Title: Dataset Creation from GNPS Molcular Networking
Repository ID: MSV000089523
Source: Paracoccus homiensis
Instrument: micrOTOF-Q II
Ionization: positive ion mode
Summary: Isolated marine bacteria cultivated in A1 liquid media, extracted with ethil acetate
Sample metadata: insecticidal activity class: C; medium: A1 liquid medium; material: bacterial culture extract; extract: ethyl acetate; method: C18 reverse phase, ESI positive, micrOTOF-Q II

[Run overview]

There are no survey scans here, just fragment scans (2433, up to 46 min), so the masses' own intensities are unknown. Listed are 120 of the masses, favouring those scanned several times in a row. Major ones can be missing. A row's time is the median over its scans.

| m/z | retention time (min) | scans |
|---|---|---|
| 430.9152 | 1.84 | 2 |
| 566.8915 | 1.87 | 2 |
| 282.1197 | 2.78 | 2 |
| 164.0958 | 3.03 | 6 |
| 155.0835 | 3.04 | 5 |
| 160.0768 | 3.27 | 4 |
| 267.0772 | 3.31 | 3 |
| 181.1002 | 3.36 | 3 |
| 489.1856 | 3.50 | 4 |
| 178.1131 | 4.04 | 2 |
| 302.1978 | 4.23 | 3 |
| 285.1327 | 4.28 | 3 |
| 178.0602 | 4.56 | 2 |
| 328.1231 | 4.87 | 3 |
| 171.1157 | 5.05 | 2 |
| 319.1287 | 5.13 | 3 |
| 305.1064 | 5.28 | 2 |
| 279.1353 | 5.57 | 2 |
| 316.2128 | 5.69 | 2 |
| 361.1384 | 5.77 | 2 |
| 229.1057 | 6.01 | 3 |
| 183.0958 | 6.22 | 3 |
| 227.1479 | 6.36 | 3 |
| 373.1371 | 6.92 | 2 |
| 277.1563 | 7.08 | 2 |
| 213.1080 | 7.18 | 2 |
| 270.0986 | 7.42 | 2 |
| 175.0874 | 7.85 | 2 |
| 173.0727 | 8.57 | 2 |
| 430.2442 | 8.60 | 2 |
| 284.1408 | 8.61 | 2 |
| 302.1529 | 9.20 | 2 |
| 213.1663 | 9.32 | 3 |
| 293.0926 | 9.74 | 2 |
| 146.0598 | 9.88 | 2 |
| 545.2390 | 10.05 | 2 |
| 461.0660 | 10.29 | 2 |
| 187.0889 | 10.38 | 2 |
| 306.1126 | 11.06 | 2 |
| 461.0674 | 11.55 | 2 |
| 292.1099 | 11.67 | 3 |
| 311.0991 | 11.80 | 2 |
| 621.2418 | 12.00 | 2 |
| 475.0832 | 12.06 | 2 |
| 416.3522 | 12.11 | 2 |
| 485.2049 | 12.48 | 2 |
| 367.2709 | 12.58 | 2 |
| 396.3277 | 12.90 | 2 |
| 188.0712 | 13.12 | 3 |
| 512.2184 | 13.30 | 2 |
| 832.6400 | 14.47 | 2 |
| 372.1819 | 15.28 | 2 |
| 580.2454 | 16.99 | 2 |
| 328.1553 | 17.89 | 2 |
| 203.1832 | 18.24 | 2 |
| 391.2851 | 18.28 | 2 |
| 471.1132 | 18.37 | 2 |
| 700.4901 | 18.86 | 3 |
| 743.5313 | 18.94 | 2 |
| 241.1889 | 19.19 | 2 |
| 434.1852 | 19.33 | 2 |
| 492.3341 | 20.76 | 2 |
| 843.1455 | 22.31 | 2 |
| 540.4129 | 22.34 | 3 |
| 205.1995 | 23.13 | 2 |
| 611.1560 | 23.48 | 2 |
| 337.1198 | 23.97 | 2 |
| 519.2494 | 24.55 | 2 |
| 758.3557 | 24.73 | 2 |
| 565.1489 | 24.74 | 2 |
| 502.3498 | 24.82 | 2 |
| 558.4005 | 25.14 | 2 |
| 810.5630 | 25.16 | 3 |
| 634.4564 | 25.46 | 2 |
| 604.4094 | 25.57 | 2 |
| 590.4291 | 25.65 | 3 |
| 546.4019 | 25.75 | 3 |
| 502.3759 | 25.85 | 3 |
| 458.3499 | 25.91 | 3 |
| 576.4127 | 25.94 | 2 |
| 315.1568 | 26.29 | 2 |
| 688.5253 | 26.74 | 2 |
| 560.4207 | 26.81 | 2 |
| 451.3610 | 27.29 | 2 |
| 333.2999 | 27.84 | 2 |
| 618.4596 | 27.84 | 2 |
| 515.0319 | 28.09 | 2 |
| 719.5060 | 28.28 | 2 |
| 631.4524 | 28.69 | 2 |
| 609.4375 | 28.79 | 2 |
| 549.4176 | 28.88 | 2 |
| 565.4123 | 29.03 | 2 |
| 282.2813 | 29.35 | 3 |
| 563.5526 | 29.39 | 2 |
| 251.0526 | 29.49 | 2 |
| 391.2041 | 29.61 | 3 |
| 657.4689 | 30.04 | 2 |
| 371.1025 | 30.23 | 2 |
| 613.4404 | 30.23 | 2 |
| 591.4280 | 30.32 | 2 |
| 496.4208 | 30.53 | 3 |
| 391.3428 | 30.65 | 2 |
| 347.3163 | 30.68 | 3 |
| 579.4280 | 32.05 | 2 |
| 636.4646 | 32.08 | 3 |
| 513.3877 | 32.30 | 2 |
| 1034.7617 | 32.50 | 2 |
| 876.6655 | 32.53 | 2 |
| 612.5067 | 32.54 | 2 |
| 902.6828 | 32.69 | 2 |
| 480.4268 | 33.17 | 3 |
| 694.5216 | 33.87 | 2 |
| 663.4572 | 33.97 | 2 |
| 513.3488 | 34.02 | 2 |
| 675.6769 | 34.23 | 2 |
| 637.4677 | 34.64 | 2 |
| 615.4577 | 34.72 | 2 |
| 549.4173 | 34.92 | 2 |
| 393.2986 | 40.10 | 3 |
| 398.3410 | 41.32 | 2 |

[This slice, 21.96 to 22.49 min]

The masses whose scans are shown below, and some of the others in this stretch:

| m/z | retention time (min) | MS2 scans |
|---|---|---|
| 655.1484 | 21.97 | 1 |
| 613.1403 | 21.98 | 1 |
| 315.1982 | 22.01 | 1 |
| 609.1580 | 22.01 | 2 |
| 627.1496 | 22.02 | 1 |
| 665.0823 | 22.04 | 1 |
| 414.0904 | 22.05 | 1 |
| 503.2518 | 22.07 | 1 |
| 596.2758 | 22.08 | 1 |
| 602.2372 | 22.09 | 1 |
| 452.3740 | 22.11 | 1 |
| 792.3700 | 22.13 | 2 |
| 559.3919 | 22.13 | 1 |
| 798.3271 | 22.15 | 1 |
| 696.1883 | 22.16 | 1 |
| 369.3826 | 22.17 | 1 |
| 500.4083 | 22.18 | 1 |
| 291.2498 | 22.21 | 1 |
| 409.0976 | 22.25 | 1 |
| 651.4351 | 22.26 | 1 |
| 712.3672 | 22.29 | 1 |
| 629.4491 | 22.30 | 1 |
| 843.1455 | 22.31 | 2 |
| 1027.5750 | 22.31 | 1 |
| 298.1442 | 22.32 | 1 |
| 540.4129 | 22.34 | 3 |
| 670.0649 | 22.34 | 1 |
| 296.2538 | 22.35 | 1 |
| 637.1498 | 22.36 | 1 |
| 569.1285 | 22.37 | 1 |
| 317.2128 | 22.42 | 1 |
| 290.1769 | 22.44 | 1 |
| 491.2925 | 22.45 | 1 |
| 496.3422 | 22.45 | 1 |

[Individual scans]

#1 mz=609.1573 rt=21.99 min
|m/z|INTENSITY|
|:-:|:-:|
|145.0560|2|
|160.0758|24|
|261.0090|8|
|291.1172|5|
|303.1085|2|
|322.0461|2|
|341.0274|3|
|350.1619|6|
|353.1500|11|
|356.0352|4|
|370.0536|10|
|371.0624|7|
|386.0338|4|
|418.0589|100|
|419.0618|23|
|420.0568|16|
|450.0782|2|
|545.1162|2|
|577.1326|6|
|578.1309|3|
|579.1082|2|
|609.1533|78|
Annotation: Formula candidates: C26H29N2O15+, score 0.21.

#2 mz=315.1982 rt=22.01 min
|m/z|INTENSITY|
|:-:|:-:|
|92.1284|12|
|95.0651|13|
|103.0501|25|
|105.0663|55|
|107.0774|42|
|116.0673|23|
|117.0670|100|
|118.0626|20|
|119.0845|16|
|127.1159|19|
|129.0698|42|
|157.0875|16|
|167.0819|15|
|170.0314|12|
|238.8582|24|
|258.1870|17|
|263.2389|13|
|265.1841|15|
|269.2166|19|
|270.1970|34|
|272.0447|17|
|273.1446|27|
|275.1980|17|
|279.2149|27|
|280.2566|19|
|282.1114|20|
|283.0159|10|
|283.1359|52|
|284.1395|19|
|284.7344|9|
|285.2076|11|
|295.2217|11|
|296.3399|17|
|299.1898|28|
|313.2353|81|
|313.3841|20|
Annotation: Unassigned.

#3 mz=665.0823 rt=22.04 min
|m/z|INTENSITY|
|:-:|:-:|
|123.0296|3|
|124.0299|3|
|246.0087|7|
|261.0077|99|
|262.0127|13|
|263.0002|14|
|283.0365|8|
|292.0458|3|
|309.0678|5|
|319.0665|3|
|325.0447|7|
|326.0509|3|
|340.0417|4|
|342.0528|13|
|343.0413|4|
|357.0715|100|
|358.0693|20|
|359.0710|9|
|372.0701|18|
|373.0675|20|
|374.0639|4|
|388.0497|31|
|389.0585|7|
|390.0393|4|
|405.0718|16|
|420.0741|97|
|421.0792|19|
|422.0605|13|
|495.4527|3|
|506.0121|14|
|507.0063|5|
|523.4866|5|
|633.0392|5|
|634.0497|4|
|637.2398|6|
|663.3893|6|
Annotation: Unassigned.

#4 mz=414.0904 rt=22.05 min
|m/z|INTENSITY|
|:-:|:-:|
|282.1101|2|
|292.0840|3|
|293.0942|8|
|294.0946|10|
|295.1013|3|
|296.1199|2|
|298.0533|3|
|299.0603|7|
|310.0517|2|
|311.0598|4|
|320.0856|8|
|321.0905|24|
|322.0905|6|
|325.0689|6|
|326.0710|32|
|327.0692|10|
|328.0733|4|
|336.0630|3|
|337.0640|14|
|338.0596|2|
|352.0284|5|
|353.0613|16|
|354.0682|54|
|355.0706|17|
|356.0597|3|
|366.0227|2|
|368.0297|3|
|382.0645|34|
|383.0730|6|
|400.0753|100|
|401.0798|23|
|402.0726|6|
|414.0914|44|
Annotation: Tentative composition C22H18ClFNO4+.
Peak formulas, by exact mass:
- 321.0905 C20H14FO3+ loss of C2H4ClNO
- 337.0640 C17H15ClFO4+ loss of C5H3N
- 353.0613 C20H13ClFNO2+•
- 354.0682 C20H14ClFNO2+ loss of C2H4O2
- 382.0645 C21H14ClFNO3+ loss of CH4O
- 400.0753 C21H16ClFNO4+ loss of CH2
- 414.0914 precursor

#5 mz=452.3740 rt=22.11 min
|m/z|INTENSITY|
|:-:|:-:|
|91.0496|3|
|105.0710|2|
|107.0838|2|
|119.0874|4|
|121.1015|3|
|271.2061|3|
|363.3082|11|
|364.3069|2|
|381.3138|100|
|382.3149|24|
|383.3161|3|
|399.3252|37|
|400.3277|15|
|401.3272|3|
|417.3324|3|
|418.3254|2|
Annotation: Tentative composition C27H50NO4+.
Peak formulas, by exact mass:
- 381.3138 C27H41O+
- 399.3252 C27H43O2+ loss of 2 H2O + NH3
Candidates for C27H46O4 [M+NH4]+, with the chance of each:
- 7alpha,12alpha,24-trihydroxy-5beta-cholestan-3-one, CC(C)C(O)CCC(C)C1CCC2C3C(O)CC4CC(=O)CCC4(C)C3CC(O)C12C: 0.04
- 5alpha-Cholest-25-ene-3alpha,7alpha,12alpha,26-tetrol, CC(=CO)CCCC(C)C1CCC2C3C(O)CC4CC(O)CCC4(C)C3CC(O)C12C: 0.04
- 3alpha,12alpha,25-Trihydroxy-5beta-cholestan-7-one, CC(CCCC(C)(C)O)C1CCC2C3C(=O)CC4CC(O)CCC4(C)C3CC(O)C12C: 0.03
- not listed: 0.89

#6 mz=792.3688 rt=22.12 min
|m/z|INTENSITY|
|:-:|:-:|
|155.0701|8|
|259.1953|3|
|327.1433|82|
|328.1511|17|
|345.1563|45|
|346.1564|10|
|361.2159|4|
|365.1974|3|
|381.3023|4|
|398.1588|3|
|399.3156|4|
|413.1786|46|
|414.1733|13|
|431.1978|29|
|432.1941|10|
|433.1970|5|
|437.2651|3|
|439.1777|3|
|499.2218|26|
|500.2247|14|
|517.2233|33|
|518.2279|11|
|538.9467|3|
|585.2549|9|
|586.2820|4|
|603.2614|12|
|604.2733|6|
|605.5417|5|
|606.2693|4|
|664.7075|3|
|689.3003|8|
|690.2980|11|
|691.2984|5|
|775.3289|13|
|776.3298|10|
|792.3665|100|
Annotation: Tentative composition C38H50N9O10+.
Peak formulas, by exact mass:
- 155.0701 C8H11O3+
- 399.3156 C18H39N8O2+
- 689.3003 C34H41N8O8+ loss of C4H9NO2
- 776.3298 C37H46N9O10+ loss of CH4
- 792.3665 precursor

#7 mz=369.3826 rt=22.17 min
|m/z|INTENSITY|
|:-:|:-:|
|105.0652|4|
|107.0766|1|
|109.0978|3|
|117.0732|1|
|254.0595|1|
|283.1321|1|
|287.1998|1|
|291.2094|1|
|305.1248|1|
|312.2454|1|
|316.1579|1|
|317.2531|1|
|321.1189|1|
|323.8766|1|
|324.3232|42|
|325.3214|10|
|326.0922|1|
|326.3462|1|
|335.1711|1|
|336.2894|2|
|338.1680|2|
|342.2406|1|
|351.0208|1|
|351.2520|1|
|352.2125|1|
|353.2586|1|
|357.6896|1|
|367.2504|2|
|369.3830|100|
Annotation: [M+H]+ of C23H48N2O; a weak lead is Stearamidopropyl dimethylamine, CCCCCCCCCCCCCCCCCC(=O)NCCCN(C)C or something close to it. This scan alone may not settle the call.
Peak formulas, by exact mass:
- 324.3232 C21H42NO+ loss of C2H7N
- 325.3214 C20H41N2O+ loss of C3H8
- 369.3830 precursor

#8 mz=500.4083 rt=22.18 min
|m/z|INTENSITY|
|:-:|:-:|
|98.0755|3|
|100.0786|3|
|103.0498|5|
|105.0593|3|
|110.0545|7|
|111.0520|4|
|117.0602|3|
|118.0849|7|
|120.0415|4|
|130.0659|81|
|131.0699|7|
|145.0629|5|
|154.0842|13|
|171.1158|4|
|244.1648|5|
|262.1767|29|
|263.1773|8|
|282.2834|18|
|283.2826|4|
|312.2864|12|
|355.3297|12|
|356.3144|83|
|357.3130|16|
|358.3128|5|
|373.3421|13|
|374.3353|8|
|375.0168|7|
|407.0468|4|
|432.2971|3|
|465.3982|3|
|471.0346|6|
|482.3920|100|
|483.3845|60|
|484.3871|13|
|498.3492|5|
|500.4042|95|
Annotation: Neutral losses: H2O to 482.3920. By mass alone: 118.0849 C5H12NO2+.

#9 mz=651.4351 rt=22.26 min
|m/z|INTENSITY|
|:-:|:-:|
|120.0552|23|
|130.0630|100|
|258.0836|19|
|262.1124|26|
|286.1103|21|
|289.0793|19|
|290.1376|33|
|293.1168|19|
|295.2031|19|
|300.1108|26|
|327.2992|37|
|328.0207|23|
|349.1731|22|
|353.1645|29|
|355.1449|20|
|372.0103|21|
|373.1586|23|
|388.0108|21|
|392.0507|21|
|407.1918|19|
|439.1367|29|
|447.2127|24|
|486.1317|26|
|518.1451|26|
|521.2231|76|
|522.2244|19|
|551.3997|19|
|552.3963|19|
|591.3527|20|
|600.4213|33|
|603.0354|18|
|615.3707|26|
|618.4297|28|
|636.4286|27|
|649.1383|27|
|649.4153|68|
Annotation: Tentative composition C32H60N4NaO8+. Another ion of the same compound would help confirm this.

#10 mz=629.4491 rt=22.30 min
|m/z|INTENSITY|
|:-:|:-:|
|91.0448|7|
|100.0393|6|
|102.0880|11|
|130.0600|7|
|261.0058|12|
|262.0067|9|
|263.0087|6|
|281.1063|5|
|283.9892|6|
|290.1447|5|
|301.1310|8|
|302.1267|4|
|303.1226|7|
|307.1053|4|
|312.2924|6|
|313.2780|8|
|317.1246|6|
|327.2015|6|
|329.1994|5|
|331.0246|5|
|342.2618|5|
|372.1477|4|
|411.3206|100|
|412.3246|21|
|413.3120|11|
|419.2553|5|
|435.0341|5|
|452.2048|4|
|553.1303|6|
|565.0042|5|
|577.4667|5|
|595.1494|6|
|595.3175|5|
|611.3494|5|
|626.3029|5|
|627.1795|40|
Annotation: [M+H]+ of C32H60N4O8; probably CC(C)CCCCCCCCCCC(=O)N(O)CCCCCNC(=O)CCC(=O)N(O)CCCCCNC(=O)CCC(=O)O or a near isomer.
Peak formulas, by exact mass:
- 100.0393 C4H6NO2+
- 130.0600 C4H8N3O2+
- 301.1310 C20H17N2O+
- 302.1267 C19H16N3O+
- 307.1053 C18H15N2O3+
- 342.2618 C19H36NO4+
- 411.3206 C23H43N2O4+
- 413.3120 C21H41N4O4+
Candidates for C32H60N4O8 [M+H]+, with the chance of each:
- CC(C)CCCCCCCCCCC(=O)N(O)CCCCCNC(=O)CCC(=O)N(O)CCCCCNC(=O)CCC(=O)O: 0.26
- CCCCCCCCCCCCCC(=O)N(O)CCCCCNC(=O)CCC(=O)N(O)CCCCCNC(=O)CCC(=O)O (in silico): 0.07
- not listed: 0.67

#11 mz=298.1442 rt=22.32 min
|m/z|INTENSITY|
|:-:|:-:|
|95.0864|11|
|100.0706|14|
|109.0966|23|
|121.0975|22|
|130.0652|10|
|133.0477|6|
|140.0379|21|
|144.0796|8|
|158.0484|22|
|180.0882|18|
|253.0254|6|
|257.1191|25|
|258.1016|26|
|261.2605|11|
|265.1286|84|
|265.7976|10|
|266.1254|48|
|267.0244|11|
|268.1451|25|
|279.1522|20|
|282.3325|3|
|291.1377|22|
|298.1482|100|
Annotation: By mass alone: 144.0796 C10H10N+, 130.0652 C9H8N+.

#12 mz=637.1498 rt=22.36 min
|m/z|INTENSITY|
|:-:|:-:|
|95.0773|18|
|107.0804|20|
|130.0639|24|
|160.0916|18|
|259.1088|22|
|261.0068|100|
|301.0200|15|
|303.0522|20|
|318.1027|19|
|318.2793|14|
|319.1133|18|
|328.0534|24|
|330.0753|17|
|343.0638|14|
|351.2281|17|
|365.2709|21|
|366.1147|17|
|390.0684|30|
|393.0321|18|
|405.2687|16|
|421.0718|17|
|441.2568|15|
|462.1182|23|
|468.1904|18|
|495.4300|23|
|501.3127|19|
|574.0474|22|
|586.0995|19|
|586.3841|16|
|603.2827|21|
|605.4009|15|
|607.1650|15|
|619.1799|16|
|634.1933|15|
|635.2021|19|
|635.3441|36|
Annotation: By mass alone: 130.0639 C9H8N+, 107.0804 C3H11N2O2+. Often a marker: 130.0639 (indole methylene); isomers are possible.

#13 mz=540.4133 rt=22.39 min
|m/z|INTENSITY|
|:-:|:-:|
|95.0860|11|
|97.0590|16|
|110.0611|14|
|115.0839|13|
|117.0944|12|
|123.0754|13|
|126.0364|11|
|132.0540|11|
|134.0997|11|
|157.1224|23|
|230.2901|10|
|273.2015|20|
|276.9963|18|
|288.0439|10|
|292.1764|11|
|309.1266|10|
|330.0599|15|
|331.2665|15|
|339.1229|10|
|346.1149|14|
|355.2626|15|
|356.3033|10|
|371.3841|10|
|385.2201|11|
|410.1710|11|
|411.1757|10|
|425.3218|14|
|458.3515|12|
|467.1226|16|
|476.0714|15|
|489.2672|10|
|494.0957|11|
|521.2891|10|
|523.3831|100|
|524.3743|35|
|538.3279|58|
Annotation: Neutral losses: NH3 to 523.3831. By mass alone: 157.1224 C9H17O2+, 95.0860 C7H11+.

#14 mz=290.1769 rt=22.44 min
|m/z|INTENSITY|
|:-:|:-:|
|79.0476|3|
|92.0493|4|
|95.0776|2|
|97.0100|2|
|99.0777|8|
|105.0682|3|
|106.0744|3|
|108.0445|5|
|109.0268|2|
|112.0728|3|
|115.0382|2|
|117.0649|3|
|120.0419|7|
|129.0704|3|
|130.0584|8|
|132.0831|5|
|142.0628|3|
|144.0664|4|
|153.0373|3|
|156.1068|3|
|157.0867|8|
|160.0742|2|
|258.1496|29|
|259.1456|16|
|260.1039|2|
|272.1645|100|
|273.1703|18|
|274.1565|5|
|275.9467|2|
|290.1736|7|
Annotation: Tentative composition C17H24NO3+.
Peak formulas, by exact mass:
- 108.0445 C6H6NO+ loss of C11H18O2
- 272.1645 C17H22NO2+ loss of H2O
- 290.1736 precursor

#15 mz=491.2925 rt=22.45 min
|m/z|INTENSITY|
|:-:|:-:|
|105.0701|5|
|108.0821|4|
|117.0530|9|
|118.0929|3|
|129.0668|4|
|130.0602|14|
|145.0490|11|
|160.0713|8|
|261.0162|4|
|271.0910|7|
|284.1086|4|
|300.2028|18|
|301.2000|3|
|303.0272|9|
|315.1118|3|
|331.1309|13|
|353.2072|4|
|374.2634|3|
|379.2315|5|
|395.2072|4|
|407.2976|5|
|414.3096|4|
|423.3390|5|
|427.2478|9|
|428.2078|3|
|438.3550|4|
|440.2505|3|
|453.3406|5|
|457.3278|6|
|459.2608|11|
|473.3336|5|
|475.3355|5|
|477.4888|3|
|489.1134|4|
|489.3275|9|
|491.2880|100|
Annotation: Neutral losses: CH4O to 459.2608. By mass alone: 117.0530 C5H9O3+, 105.0701 C8H9+.

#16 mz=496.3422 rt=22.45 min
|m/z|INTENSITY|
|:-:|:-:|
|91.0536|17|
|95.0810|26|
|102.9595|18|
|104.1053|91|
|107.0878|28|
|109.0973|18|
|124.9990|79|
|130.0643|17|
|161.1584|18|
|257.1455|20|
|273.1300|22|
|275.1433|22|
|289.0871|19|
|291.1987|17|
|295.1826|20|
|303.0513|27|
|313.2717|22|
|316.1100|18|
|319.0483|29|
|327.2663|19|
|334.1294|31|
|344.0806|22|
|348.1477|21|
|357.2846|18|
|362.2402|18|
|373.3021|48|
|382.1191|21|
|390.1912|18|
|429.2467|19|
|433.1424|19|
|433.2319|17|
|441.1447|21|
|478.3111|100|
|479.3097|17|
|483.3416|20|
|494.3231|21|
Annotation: Tentative composition C24H51NO7P+. This spectrum alone may not be enough to confirm it.

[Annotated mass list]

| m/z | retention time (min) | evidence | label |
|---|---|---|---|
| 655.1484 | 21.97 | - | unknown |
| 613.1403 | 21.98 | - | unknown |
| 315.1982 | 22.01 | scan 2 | unknown |
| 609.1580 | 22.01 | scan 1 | unknown |
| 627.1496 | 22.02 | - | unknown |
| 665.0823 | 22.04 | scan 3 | unknown |
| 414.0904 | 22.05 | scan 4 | tentatively C22H18ClFNO4+ |
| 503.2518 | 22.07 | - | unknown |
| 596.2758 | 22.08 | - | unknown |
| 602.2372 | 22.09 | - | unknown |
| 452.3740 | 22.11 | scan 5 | tentatively C27H50NO4+ |
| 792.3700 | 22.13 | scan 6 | tentatively C38H50N9O10+ |
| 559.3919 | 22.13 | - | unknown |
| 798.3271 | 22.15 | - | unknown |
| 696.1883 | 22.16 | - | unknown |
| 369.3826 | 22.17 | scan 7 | tentatively Stearamidopropyl dimethylamine or an isomer, C23H48N2O [M+H]+, usually a lab contaminant |
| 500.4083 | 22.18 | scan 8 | unknown |
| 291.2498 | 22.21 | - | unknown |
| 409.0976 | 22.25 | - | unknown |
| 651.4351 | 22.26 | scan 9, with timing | probably [M+Na]+ of the molecule that gives 629.4491 (C32H60N4O8) |
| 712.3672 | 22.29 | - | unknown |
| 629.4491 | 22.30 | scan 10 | likely CC(C)CCCCCCCCCCC(=O)N(O)CCCCCNC(=O)CCC(=O)N(O)CCCCCNC(=O)CCC(=O)O or an isomer, C32H60N4O8 [M+H]+ |
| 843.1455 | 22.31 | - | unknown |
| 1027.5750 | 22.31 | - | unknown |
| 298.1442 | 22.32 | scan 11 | unknown |
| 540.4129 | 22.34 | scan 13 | unknown |
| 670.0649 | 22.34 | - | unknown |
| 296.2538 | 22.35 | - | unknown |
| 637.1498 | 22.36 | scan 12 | unknown |
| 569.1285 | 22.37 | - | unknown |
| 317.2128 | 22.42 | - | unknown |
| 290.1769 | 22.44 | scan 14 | tentatively C17H24NO3+ |
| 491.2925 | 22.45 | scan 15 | unknown |
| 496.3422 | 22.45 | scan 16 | tentatively C24H51NO7P+ |

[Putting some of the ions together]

- At 22.30 min, 2 masses probably come from one molecule, likely CC(C)CCCCCCCCCCC(=O)N(O)CCCCCNC(=O)CCC(=O)N(O)CCCCCNC(=O)CCC(=O)O or an isomer (C32H60N4O8): 629.4491 [M+H]+ and 651.4351 [M+Na]+.